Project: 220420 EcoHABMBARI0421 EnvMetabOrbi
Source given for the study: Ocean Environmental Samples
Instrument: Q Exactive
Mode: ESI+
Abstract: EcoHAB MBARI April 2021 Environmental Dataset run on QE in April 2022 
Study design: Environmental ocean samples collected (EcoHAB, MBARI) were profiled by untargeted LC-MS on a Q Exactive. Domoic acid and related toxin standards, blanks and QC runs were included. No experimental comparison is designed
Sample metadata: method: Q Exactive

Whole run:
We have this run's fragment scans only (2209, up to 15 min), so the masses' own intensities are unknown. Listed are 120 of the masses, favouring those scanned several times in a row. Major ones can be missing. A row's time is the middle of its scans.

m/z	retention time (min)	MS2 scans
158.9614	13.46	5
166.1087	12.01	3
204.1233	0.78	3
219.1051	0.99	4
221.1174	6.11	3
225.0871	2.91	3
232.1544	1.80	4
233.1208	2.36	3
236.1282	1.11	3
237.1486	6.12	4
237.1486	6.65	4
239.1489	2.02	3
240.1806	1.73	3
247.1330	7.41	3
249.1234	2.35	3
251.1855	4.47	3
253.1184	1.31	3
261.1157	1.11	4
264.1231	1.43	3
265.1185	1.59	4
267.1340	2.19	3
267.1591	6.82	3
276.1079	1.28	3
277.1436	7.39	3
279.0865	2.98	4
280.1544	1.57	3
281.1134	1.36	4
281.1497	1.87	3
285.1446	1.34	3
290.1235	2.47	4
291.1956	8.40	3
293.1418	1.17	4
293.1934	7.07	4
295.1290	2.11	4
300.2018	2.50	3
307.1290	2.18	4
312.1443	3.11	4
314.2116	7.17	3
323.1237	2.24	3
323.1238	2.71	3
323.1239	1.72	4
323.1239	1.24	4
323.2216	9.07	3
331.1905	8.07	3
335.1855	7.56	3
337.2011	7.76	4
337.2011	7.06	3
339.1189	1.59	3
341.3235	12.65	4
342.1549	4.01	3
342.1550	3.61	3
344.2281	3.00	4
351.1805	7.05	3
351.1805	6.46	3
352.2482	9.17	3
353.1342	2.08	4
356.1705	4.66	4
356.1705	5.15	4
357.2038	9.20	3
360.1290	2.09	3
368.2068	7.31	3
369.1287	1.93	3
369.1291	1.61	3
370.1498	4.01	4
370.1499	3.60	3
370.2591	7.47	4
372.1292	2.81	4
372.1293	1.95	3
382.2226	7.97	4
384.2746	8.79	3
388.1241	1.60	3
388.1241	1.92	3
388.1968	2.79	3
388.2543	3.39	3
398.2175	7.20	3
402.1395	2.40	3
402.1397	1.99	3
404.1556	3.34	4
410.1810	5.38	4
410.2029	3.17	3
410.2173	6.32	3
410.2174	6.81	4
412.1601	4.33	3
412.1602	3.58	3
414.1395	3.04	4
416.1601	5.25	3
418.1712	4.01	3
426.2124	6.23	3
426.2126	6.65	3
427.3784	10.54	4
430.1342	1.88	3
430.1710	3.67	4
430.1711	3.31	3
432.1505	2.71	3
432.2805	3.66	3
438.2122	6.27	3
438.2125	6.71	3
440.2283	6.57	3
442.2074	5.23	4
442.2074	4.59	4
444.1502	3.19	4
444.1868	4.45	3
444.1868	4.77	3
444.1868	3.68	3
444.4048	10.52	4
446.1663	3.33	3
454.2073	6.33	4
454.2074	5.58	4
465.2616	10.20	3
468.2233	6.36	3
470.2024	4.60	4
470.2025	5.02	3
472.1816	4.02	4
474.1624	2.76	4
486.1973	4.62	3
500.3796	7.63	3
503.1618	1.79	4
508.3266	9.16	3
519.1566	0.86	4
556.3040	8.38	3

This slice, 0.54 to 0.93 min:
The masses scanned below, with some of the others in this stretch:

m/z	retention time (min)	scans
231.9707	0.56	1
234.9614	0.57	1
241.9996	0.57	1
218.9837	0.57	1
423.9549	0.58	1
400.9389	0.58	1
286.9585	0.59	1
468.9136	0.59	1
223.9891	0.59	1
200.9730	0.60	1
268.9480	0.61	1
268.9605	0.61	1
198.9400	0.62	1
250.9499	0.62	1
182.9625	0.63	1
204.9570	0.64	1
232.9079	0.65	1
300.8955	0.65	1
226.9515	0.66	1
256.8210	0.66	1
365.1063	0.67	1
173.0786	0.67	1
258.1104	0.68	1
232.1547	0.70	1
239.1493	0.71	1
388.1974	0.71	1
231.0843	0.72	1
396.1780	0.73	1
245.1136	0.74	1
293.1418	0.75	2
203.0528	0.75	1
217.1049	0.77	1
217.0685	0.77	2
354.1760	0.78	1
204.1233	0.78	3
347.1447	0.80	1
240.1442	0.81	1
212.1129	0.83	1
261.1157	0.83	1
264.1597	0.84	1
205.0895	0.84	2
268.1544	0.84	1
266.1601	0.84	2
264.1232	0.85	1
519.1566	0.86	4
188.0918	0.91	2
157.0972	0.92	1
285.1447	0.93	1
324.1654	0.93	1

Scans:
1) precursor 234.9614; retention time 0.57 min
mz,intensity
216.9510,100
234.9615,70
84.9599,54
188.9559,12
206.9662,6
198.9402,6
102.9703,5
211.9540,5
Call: Likely inorganic or metal-containing ion.

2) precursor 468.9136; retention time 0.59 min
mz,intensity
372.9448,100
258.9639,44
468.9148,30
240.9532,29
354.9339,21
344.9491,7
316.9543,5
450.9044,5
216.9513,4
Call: Likely inorganic or metal-containing ion.

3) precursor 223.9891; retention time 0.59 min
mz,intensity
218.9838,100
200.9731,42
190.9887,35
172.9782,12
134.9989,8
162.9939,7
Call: Likely metal adduct ion.

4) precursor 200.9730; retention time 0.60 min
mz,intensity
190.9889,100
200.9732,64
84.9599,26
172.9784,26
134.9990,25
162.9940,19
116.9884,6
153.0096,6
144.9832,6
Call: Probably not a sample metabolite as such: calcium adduct ion, CaC8H3NO3+.

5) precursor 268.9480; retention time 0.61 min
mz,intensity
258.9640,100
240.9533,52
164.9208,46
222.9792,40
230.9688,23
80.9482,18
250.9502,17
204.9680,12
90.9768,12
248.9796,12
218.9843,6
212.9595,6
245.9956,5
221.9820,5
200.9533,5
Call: Likely inorganic or metal-containing ion.

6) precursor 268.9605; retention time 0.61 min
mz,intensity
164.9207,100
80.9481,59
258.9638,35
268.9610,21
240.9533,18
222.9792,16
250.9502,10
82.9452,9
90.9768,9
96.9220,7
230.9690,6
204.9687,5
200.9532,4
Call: Likely inorganic or metal-containing ion.

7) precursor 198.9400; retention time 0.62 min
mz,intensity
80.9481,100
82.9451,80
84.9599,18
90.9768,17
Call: Likely inorganic or metal-containing ion.

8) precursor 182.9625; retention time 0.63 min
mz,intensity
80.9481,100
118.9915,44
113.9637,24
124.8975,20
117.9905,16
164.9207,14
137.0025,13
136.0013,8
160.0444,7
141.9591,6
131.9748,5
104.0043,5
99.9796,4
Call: Likely inorganic or metal-containing ion. A better scan would help confirm this.

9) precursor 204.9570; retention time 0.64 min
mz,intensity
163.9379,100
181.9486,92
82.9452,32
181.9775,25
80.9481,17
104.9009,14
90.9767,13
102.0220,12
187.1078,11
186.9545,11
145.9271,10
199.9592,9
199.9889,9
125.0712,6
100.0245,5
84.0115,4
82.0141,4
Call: Likely inorganic or metal-containing ion.

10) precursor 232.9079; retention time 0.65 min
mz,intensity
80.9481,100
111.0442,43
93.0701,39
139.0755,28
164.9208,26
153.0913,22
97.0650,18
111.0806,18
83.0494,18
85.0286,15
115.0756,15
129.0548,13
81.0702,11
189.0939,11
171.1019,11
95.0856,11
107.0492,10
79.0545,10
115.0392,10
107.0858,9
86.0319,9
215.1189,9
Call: Not annotated.

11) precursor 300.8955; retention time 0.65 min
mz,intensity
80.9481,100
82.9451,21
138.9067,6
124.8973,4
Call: Likely inorganic or metal-containing ion.

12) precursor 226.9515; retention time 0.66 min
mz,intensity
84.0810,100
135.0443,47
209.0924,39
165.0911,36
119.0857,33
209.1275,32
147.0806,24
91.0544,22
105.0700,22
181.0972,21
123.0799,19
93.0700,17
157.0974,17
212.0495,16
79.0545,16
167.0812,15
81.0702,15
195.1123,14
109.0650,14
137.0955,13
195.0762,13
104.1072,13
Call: Likely salt cluster ion. A better scan would help confirm this.

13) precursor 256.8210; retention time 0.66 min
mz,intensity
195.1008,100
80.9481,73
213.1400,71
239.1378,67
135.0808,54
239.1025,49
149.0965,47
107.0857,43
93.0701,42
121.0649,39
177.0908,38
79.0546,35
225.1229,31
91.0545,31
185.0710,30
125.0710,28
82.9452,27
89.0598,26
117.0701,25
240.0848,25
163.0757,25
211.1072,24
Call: Likely inorganic or metal-containing ion. A better scan would help confirm this.

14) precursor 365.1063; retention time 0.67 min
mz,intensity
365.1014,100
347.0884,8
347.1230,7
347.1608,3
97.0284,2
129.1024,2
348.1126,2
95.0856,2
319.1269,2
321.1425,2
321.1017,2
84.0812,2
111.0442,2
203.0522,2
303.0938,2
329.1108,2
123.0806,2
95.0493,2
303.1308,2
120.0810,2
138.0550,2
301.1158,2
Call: Likely metal adduct ion.

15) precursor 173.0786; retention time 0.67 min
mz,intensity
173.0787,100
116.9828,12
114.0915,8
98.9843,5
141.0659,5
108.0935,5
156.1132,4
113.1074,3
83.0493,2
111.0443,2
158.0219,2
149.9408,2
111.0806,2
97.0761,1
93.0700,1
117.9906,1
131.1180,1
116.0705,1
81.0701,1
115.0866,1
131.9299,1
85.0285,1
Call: Fragments with one fitting formula: 141.0659 C6H9N2O2+, 116.0705 C5H10NO2+, 115.0866 C5H11N2O+, 97.0761 C5H9N2+.

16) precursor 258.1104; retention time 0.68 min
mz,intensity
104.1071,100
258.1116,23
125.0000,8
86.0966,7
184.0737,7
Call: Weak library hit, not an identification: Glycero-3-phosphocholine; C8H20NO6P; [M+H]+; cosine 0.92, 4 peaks. Candidate ion formulas, none certain: C8H21NO6P+ 0.27; C10H21KNO4+ 0.14. Fragments with one fitting formula: 104.1071 C5H14NO+, 86.0966 C5H12N+.

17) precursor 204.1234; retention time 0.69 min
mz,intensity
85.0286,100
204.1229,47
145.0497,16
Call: The ion is C9H18NO4+. Likely class: Carboxylic acids and derivatives.
Assigned peaks:
m/z 85.0286 C4H5O2+
m/z 145.0497 C6H9O4+ loss of C3H9N
m/z 204.1229 C9H18NO4+ precursor

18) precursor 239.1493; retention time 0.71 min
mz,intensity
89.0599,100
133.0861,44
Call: Likely pentaethylene glycol, OCCOCCOCCOCCOCCO (C10H22O6, [M+H]+). Likely class: Organooxygen compounds.
Assigned peaks:
m/z 89.0599 C4H9O2+ from *CCOCCO
m/z 133.0861 C6H13O3+ from *CCOCCOCCO
Possible structures for C10H22O6 [M+H]+ (probability):
83% pentaethylene glycol, OCCOCCOCCOCCOCCO
17% not listed

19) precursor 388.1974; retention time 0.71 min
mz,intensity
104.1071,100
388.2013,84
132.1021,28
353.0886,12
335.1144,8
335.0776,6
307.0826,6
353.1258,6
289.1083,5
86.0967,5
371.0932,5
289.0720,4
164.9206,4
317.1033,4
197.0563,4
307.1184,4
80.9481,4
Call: Fragments with one fitting formula: 132.1021 C6H14NO2+, 104.1071 C5H14NO+.

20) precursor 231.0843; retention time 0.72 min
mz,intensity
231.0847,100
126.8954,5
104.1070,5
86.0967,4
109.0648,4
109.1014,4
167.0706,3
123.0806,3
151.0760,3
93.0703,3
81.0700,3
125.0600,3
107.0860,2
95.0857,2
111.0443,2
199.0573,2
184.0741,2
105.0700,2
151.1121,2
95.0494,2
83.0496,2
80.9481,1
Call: Precursor loses CH4O to 199.0573. Fragments with one fitting formula: 109.0648 C7H9O+, 107.0860 C8H11+, 105.0700 C8H9+, 95.0494 C6H7O+, 93.0703 C7H9+, 81.0700 C6H9+.

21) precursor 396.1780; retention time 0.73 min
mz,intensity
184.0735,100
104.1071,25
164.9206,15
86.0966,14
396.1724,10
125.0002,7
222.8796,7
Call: Best ion formula, uncertain: C16H31NO8P+. Likely class: Glycerophospholipids.
Assigned peaks:
m/z 86.0966 C5H12N+
m/z 104.1071 C5H14NO+
m/z 125.0002 C2H6O4P+
m/z 184.0735 C5H15NO4P+

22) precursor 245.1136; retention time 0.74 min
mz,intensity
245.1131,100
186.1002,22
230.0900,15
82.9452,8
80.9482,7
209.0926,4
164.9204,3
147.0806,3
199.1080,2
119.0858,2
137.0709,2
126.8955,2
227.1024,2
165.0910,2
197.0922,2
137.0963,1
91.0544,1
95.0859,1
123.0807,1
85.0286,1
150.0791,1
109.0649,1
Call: Likely Palythine, COC1=C(NCC(=O)O)CC(O)(CO)CC1=N (C10H16N2O5, [M+H]+). Likely class: Carboxylic acids and derivatives.
Assigned peaks:
m/z 85.0286 C4H5O2+
m/z 91.0544 C7H7+
m/z 95.0859 C7H11+
m/z 109.0649 C7H9O+
m/z 119.0858 C9H11+
m/z 123.0807 C8H11O+
m/z 137.0709 C7H9N2O+
m/z 137.0963 C9H13O+
m/z 197.0922 C9H13N2O3+ loss of CH4O2
m/z 199.1080 C9H15N2O3+ loss of CH2O2
m/z 209.0926 C10H13N2O3+ loss of 2 H2O
m/z 227.1024 C10H15N2O4+ loss of H2O
m/z 230.0900 C9H14N2O5+•
m/z 245.1131 C10H17N2O5+ precursor
Possible structures for C10H16N2O5 [M+H]+ (probability):
73% Palythine, COC1=C(NCC(=O)O)CC(O)(CO)CC1=N
27% not listed

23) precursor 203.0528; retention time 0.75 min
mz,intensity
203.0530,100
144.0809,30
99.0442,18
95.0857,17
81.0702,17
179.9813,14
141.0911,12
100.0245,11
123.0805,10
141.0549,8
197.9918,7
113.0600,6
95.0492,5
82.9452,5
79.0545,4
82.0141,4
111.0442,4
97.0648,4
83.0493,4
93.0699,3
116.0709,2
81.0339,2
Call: Best ion formula, uncertain: C6H12NaO6+. This spectrum alone may not be enough to confirm it.

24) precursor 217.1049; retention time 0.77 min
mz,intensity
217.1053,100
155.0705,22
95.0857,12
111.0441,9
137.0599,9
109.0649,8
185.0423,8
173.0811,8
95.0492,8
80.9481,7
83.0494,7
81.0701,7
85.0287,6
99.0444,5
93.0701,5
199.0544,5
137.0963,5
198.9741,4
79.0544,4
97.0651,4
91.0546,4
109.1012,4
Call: Fragments with one fitting formula: 173.0811 C8H13O4+, 93.0701 C7H9+, 91.0546 C7H7+, 81.0701 C6H9+, 79.0544 C6H7+.

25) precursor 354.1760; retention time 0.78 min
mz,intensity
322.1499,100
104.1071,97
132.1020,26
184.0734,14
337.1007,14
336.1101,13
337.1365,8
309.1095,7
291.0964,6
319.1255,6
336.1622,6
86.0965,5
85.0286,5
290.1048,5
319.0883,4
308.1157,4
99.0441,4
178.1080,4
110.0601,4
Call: Candidate ion formulas, none certain: C14H28NO9+ 0.85. Assuming C14H28NO9+: assigned product ions: 322.1499 C13H24NO8+, 178.1080 C7H16NO4+, 132.1020 C6H14NO2+, 110.0601 C6H8NO+, 104.1071 C5H14NO+, 99.0441 C5H7O2+, 86.0965 C5H12N+, 85.0286 C4H5O2+. Precursor loses CH4O to 322.1499.

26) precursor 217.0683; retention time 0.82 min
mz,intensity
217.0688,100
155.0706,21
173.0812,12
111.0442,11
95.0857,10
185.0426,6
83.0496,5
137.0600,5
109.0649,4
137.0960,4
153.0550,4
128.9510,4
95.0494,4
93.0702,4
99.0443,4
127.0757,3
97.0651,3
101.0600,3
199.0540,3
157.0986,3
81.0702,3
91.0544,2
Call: Likely formula C7H14O6 ([M+Na]+, ion C7H14NaO6+).
Assigned peaks:
m/z 81.0702 C6H9+
m/z 83.0496 C5H7O+
m/z 91.0544 C7H7+
m/z 95.0494 C6H7O+
m/z 97.0651 C6H9O+
m/z 99.0443 C5H7O2+
m/z 101.0600 C5H9O2+
m/z 109.0649 C7H9O+
m/z 111.0442 C6H7O2+
m/z 185.0426 C6H10NaO5+ loss of CH4O
m/z 217.0688 C7H14NaO6+ precursor

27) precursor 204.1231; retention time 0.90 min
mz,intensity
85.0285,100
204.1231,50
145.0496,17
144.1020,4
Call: The ion is C9H18NO4+.
Assigned peaks:
m/z 85.0285 C4H5O2+
m/z 144.1020 C7H14NO2+ loss of C2H4O2
m/z 145.0496 C6H9O4+ loss of C3H9N
m/z 204.1231 C9H18NO4+ precursor

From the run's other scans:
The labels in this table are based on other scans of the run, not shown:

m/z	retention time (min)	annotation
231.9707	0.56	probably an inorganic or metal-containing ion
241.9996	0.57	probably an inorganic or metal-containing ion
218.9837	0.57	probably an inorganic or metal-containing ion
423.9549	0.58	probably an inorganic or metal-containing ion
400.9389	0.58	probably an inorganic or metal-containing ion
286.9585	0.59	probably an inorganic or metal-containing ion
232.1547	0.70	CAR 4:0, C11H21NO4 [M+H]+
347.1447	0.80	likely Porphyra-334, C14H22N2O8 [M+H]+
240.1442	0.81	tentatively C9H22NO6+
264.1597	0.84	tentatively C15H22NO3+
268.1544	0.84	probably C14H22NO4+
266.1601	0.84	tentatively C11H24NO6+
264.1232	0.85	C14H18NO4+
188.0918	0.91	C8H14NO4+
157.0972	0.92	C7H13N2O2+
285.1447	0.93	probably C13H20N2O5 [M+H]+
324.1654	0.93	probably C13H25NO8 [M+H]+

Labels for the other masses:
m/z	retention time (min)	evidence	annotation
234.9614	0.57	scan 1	probably an inorganic or metal-containing ion
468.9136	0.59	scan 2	probably an inorganic or metal-containing ion
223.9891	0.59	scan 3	probably a metal adduct ion
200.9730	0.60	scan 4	probably a calcium adduct ion
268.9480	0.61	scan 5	probably an inorganic or metal-containing ion
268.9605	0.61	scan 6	probably an inorganic or metal-containing ion
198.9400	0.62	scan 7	probably an inorganic or metal-containing ion
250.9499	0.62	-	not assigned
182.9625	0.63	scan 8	probably an inorganic or metal-containing ion
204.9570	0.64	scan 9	probably an inorganic or metal-containing ion
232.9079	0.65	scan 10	not assigned
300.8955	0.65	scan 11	probably an inorganic or metal-containing ion
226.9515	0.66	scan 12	probably a salt cluster ion
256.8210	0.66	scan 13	probably an inorganic or metal-containing ion
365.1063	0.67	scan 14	probably a metal adduct ion
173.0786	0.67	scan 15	not assigned
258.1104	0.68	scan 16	not assigned
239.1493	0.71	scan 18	likely pentaethylene glycol, C10H22O6 [M+H]+, usually a lab contaminant
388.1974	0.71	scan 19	not assigned
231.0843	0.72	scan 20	not assigned
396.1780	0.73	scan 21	tentatively C16H31NO8P+
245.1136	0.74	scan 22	likely Palythine, C10H16N2O5 [M+H]+
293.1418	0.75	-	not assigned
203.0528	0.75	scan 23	tentatively C6H12NaO6+
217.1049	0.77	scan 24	not assigned
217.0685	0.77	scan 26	probably C7H14O6 [M+Na]+
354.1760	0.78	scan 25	not assigned
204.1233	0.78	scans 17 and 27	C9H18NO4+
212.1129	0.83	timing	probably [M+NH4]+ of the molecule that gives 217.0685 (C7H14O6)
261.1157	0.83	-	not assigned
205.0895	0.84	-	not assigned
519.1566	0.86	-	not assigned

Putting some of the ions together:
- At 0.77 min, 2 masses probably come from one molecule, C7H14O6: 217.0685 [M+Na]+ and 212.1129 [M+NH4]+.